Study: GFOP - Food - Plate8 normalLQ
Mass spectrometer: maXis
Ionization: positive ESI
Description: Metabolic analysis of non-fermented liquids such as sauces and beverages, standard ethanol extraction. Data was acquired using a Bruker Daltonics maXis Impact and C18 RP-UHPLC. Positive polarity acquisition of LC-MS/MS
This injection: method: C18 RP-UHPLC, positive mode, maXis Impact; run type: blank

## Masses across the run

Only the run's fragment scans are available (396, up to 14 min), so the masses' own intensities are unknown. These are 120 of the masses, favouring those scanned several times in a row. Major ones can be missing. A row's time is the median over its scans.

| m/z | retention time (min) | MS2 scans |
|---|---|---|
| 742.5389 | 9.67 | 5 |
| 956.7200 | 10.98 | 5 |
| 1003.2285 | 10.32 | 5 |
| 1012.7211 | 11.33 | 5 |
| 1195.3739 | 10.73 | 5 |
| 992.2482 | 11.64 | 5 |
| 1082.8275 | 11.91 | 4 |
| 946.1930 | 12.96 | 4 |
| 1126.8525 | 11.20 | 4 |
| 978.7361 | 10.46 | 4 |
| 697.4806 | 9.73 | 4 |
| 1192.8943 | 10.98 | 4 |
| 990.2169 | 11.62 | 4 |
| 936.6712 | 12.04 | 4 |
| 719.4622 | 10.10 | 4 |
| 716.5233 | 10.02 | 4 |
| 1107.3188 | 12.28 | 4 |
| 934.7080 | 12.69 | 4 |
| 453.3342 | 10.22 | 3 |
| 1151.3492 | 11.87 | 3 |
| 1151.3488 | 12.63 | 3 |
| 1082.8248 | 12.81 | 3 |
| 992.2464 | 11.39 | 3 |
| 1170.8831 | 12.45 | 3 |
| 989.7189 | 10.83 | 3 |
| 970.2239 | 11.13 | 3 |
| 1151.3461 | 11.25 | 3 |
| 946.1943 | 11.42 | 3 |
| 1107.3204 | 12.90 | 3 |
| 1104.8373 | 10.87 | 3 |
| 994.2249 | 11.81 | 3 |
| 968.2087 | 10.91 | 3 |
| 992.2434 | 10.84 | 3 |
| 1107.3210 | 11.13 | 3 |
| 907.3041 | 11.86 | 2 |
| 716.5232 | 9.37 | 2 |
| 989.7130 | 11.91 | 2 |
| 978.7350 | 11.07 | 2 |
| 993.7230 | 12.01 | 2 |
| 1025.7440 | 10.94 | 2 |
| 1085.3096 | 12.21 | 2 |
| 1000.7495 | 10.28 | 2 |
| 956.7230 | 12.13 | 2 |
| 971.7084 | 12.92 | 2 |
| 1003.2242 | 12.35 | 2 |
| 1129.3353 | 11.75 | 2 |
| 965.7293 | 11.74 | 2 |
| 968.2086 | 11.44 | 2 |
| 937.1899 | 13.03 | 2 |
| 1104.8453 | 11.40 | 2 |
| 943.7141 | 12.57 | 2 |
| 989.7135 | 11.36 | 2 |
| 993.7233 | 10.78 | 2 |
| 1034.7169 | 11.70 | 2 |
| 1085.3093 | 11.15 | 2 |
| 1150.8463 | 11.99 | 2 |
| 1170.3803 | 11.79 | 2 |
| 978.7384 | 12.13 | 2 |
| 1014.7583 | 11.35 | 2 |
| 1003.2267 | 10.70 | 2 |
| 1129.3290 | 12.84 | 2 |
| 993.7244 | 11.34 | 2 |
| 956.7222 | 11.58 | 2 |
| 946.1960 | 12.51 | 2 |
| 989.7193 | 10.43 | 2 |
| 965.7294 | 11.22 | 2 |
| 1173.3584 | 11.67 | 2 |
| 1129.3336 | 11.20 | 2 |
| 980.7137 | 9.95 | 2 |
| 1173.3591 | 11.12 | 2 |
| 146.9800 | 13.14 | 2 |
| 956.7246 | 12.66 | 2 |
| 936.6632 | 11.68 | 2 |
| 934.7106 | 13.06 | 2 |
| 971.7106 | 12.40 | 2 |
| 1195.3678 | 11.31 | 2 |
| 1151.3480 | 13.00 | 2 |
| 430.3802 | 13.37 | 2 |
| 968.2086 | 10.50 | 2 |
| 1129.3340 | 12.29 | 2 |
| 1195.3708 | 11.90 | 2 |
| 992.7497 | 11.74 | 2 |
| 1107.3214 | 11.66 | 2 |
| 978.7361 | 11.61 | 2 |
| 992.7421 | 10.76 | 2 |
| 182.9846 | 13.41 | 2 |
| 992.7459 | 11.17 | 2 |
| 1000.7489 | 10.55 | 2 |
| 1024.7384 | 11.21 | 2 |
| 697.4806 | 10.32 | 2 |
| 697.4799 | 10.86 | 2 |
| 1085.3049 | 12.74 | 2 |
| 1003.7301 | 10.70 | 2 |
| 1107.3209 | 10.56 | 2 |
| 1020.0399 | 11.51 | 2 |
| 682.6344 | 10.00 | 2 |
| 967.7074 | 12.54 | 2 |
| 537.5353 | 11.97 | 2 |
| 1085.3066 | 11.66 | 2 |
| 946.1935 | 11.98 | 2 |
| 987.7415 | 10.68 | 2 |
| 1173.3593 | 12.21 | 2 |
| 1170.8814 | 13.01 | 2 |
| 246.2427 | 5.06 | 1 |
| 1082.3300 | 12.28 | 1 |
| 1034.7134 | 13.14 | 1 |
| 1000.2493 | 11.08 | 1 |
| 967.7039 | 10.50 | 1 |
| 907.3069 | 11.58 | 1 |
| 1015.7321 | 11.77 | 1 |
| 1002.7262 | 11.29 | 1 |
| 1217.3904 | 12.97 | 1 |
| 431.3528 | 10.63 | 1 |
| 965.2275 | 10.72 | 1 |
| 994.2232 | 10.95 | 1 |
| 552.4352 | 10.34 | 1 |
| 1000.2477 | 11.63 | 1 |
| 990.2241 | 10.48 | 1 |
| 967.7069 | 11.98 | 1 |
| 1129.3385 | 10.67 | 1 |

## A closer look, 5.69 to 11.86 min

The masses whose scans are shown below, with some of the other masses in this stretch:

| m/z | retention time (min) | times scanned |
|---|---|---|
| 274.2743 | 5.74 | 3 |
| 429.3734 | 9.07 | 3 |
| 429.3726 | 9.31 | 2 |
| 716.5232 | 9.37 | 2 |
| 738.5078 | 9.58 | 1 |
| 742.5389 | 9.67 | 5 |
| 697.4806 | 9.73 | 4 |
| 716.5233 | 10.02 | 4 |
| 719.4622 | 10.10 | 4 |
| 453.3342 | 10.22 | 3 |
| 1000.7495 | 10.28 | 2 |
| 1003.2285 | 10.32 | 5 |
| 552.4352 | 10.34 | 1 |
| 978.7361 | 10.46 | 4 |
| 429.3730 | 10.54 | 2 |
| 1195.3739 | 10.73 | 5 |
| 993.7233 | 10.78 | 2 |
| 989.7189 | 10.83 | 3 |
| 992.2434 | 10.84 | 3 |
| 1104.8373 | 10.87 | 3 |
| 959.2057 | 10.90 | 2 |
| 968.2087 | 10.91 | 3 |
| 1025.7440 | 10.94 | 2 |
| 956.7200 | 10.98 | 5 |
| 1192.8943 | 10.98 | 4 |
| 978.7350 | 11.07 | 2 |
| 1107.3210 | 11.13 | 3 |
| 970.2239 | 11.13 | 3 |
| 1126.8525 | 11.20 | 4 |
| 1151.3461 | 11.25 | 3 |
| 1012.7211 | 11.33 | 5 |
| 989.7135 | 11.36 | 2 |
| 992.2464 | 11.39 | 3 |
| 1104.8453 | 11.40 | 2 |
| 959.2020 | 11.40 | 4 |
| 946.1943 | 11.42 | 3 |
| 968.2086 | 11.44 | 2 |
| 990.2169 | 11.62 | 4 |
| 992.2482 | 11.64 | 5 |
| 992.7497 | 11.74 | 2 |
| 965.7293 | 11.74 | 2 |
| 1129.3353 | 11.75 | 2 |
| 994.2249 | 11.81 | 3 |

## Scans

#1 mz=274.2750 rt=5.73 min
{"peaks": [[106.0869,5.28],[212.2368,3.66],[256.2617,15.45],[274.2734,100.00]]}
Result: Composition C16H36NO2+; not identified further.

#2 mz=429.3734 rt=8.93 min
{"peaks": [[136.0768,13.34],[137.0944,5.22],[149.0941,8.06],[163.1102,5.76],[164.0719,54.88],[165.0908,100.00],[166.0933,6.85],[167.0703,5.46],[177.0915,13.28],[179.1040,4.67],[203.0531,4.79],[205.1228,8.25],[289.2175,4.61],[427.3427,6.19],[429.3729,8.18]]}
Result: Tentative composition C29H49O2+. Confidence 0.65.
Assigned peaks: 429.3729: precursor | 289.2175: C19H29O2+ | 205.1228: C13H17O2+ | 177.0915: C11H13O2+ | 165.0908: C10H13O2+

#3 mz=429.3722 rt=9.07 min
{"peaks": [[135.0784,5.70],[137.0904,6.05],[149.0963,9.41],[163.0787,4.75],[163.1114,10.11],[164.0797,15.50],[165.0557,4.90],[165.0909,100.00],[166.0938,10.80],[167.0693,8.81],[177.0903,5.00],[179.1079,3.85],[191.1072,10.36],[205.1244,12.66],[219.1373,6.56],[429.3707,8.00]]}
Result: Composition C29H49O2+; not identified further. This scan alone may not settle the call. Confidence 0.95.
Assigned peaks: 429.3707: precursor | 219.1373: C14H19O2+ | 191.1072: C12H15O2+ | 177.0903: C11H13O2+ | 165.0909: C10H13O2+ | 163.1114: C11H15O+ | 149.0963: C10H13O+

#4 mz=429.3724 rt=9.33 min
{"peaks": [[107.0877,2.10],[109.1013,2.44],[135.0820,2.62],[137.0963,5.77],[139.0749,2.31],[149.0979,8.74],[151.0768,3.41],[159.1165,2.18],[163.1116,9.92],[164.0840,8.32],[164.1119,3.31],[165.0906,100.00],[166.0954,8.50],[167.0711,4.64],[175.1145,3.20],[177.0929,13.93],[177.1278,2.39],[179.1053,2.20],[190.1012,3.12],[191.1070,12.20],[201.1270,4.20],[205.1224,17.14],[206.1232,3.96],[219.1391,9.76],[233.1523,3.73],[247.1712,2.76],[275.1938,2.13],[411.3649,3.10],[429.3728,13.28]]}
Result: Tentative composition C29H49O2+. Confidence 0.58.
Assigned peaks: 429.3728: precursor | 219.1391: C14H19O2+ | 205.1224: C13H17O2+ | 201.1270: C14H17O+ | 191.1070: C12H15O2+ | 165.0906: C10H13O2+ | 163.1116: C11H15O+ | 137.0963: C9H13O+

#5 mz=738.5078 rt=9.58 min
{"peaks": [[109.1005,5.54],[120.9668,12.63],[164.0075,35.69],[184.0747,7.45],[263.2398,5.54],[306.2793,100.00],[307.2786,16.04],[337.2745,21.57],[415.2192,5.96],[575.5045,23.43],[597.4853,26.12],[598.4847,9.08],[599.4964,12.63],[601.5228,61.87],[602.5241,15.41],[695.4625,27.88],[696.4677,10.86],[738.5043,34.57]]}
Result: Tentative composition C39H74NNaO8P+. Confidence 0.80. Class: Glycerophospholipids.
Assigned peaks: 738.5043: precursor | 695.4625: C37H69NaO8P+ loss of C2H5N | 598.4847: C38H64NO4+ | 337.2745: C21H37O3+ | 306.2793: C20H36NO+ | 184.0747: C12H10NO+ | 164.0075: C2H8NNaO4P+ | 109.1005: C8H13+

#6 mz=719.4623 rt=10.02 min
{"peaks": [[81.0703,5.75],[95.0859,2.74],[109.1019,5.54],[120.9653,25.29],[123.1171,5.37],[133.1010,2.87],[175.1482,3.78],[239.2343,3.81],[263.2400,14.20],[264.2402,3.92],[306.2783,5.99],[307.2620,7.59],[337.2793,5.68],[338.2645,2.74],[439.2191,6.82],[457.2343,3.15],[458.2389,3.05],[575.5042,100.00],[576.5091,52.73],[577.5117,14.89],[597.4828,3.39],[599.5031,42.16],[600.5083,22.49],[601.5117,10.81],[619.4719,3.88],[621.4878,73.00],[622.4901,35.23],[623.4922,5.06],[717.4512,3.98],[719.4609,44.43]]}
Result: Tentative composition C39H69NaO8P+. Confidence 0.64.
Assigned peaks: 719.4609: precursor | 621.4878: C39H66NaO4+ loss of H3PO4 | 599.5031: C37H68NaO4+ | 123.1171: C9H15+ | 109.1019: C8H13+ | 81.0703: C6H9+

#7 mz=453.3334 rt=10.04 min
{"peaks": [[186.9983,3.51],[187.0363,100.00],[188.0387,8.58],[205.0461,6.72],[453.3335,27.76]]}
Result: Tentative composition C28H46NaO3+. Confidence 0.58.
Chance of each structure for C28H46O3 [M+Na]+: Cc1c(O)cc2c(c1C=O)OC(C)(CCCC(C)CCCC(C)CCCC(C)C)CC2, p=11% | Cc1cc(O)c(C=O)c2c1OC(C)(CCCC(C)CCCC(C)CCCC(C)C)CC2, p=10% | CC(=O)c1c(O)ccc2c1OC(C)(CCCC(C)CCCC(C)CCCC(C)C)CC2, p=6% | CC(=O)c1cc2c(cc1O)OC(C)(CCCC(C)CCCC(C)CCCC(C)C)CC2, p=4% | not listed, p=69%
Assigned peaks: 453.3335: precursor | 187.0363: C9H8NaO3+

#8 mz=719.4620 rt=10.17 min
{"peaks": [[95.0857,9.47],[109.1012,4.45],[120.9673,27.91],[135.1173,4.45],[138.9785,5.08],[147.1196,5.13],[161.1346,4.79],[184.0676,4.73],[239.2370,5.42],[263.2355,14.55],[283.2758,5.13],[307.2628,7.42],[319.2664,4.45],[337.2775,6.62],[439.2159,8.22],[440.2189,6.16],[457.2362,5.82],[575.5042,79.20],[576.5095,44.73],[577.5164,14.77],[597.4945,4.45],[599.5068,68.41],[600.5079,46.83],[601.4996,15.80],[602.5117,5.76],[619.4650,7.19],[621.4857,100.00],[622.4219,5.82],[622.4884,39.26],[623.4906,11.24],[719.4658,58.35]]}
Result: Tentative composition C39H69NaO8P+. Confidence 0.64.
Assigned peaks: 719.4658: precursor | 621.4857: C39H66NaO4+ loss of H3PO4 | 577.5164: C37H69O4+ | 457.2362: C23H38O7P+ | 239.2370: C16H31O+ | 138.9785: C2H4O5P+ | 135.1173: C10H15+ | 109.1012: C8H13+ | 95.0857: C7H11+

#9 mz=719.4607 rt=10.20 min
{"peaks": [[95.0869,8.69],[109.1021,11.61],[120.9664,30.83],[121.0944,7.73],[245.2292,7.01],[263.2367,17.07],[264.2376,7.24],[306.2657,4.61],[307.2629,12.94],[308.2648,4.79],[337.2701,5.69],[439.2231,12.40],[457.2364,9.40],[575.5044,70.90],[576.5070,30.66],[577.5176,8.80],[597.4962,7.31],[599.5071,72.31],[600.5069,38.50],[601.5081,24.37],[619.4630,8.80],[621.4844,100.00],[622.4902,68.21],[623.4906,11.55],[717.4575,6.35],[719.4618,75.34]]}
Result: Tentative composition C39H69NaO8P+. Confidence 0.64.
Assigned peaks: 622.4902: C39H67NaO4+• | 621.4844: C39H66NaO4+ loss of H3PO4 | 577.5176: C37H69O4+ | 457.2364: C23H38O7P+ | 337.2701: C19H38NaO3+ | 109.1021: C8H13+

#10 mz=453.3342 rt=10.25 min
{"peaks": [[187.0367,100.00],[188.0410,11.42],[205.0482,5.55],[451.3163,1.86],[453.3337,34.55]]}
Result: Tentative composition C28H46NaO3+. Confidence 0.58.
Chance of each structure for C28H46O3 [M+Na]+: Cc1c(O)cc2c(c1C=O)OC(C)(CCCC(C)CCCC(C)CCCC(C)C)CC2, p=11% | Cc1cc(O)c(C=O)c2c1OC(C)(CCCC(C)CCCC(C)CCCC(C)C)CC2, p=10% | CC(=O)c1c(O)ccc2c1OC(C)(CCCC(C)CCCC(C)CCCC(C)C)CC2, p=6% | CC(=O)c1cc2c(cc1O)OC(C)(CCCC(C)CCCC(C)CCCC(C)C)CC2, p=4% | not listed, p=69%
Assigned peaks: 453.3337: precursor | 187.0367: C9H8NaO3+

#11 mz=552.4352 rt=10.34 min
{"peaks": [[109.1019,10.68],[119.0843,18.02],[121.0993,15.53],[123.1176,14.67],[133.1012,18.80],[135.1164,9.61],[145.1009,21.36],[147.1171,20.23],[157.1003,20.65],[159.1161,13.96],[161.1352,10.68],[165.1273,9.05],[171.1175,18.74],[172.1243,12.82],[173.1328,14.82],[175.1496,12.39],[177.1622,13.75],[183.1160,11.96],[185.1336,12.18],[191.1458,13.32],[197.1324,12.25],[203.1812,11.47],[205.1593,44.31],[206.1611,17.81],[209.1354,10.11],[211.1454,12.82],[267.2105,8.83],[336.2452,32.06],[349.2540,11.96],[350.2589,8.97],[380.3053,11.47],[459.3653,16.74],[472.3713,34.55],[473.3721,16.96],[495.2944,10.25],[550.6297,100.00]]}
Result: Fragments with one fitting formula: 173.1328 C13H17+, 171.1175 C13H15+, 159.1161 C12H15+, 157.1003 C12H13+, 147.1171 C11H15+, 145.1009 C11H13+, 135.1164 C10H15+, 123.1176 C9H15+, 109.1019 C8H13+. Formula: undetermined. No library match.

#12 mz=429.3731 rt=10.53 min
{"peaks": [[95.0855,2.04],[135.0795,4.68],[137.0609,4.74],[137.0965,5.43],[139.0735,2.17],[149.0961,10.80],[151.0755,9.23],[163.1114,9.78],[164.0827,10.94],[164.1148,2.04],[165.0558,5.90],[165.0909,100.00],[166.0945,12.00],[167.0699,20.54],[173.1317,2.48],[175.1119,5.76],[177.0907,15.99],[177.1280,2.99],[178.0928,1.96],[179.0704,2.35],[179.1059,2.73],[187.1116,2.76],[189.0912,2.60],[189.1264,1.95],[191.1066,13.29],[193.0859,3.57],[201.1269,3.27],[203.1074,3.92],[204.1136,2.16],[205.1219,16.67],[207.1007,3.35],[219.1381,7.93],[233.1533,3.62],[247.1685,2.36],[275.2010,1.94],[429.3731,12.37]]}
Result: Tentative composition C29H49O2+. Confidence 0.58.
Assigned peaks: 429.3731: precursor | 219.1381: C14H19O2+ | 205.1219: C13H17O2+ | 191.1066: C12H15O2+ | 177.0907: C11H13O2+ | 175.1119: C12H15O+ | 165.0909: C10H13O2+ | 164.0827: C10H12O2+• | 163.1114: C11H15O+ | 151.0755: C9H11O2+ | 149.0961: C10H13O+ | 137.0965: C9H13O+ | 135.0795: C9H11O+

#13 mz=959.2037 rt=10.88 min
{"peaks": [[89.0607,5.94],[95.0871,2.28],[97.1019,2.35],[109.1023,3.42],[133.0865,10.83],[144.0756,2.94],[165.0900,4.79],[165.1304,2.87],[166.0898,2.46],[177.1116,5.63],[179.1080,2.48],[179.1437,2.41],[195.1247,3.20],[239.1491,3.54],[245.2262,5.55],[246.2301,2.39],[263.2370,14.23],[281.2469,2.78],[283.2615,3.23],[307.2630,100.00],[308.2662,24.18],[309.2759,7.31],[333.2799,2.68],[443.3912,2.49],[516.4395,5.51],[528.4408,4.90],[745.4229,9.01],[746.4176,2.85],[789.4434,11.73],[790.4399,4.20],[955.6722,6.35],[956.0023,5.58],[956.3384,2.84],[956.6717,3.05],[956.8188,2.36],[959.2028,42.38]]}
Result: Fragments with one fitting formula: 89.0607 C4H9O2+. Formula: undetermined. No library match.

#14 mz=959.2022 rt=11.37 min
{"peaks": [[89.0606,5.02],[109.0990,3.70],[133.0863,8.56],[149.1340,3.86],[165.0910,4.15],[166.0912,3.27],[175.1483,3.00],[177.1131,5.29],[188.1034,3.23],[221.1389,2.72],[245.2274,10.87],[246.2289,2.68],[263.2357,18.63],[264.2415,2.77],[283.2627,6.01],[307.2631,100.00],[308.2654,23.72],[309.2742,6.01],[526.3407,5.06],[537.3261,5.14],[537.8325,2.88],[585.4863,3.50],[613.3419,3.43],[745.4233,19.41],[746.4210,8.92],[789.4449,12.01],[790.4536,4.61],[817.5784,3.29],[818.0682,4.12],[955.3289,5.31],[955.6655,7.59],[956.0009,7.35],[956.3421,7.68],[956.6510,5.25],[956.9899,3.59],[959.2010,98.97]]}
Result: Fragments with one fitting formula: 89.0606 C4H9O2+. Formula: undetermined. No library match.

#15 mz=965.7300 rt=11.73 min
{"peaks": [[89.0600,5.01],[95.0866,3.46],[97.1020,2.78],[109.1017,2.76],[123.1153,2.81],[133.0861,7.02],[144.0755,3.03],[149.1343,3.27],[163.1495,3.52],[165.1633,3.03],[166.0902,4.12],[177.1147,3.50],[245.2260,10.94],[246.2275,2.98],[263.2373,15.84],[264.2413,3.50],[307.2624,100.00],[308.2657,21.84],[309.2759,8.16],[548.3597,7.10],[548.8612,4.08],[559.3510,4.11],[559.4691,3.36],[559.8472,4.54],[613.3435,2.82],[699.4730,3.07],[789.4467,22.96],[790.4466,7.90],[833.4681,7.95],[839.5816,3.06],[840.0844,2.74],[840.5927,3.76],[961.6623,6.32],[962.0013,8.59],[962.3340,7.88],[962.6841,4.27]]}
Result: Fragments with one fitting formula: 89.0600 C4H9O2+. Formula: undetermined. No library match.

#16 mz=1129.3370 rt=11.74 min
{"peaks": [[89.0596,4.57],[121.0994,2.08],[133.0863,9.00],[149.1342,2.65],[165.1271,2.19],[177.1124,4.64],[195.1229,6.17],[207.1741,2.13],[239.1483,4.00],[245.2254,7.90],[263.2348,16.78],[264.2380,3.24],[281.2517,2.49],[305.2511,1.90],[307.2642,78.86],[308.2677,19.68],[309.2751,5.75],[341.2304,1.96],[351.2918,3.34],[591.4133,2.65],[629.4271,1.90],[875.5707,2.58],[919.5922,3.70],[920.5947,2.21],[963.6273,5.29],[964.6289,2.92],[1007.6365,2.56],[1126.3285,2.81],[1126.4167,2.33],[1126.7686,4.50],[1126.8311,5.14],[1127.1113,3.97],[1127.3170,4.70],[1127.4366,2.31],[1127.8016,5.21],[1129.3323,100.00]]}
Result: Fragments with one fitting formula: 89.0596 C4H9O2+. Formula: undetermined. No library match.

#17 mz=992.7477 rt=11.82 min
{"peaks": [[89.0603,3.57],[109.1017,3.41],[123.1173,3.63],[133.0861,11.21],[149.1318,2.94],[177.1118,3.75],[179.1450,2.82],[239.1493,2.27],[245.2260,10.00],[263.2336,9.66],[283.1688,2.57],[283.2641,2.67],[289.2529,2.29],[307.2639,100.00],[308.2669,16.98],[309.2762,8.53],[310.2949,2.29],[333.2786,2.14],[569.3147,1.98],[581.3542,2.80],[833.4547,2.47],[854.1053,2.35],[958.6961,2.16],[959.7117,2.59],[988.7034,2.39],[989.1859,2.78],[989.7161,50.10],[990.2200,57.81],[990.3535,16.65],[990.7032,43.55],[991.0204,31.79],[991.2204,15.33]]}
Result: Tentative composition C50H106NO17+. The call may need more than this one scan.

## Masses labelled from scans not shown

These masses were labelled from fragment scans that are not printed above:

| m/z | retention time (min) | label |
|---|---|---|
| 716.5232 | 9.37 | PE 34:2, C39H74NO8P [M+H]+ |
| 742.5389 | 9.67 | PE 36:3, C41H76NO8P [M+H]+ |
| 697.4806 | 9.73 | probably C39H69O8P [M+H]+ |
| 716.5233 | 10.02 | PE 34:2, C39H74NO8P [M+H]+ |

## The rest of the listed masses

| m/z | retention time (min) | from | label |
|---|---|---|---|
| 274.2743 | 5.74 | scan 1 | probably C16H36NO2+ |
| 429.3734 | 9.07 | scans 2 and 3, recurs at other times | tentatively C29H49O2+ (perhaps background, or a peak's tail) |
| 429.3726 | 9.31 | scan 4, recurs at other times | tentatively C29H49O2+ (perhaps background, or a peak's tail) |
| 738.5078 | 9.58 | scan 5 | tentatively C39H74NNaO8P+ |
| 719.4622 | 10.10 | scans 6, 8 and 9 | tentatively C39H69NaO8P+ |
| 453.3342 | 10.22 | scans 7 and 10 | tentatively C28H46NaO3+ |
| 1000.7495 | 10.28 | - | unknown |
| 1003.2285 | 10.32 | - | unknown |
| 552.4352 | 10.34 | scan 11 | unknown |
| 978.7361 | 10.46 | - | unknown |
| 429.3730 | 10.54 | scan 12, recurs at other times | tentatively C29H49O2+ (perhaps background, or a peak's tail) |
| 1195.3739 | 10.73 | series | likely an ethoxylated polymer, in a series 44.026 Da apart in neutral mass |
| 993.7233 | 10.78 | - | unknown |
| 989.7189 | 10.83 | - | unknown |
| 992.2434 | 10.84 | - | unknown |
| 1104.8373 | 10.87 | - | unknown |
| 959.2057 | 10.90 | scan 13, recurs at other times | unknown (perhaps background, or a peak's tail) |
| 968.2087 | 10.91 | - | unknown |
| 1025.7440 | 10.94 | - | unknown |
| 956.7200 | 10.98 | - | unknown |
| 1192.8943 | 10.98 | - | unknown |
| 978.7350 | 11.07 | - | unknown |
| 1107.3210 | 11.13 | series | likely an ethoxylated polymer, in a series 44.026 Da apart in neutral mass |
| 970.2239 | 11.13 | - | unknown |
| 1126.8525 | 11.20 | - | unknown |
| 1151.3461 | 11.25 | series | likely an ethoxylated polymer, in a series 44.026 Da apart in neutral mass |
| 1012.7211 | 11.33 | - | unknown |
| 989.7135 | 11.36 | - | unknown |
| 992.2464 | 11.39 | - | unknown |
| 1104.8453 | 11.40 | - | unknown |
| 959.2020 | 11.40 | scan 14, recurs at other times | unknown (perhaps background, or a peak's tail) |
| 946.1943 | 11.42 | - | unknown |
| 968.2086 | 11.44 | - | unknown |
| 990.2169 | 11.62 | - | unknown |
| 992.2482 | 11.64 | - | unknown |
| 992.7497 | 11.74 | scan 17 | tentatively C50H106NO17+ |
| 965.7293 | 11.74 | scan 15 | unknown |
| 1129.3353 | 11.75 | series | likely an ethoxylated polymer, in a series 44.026 Da apart in neutral mass |
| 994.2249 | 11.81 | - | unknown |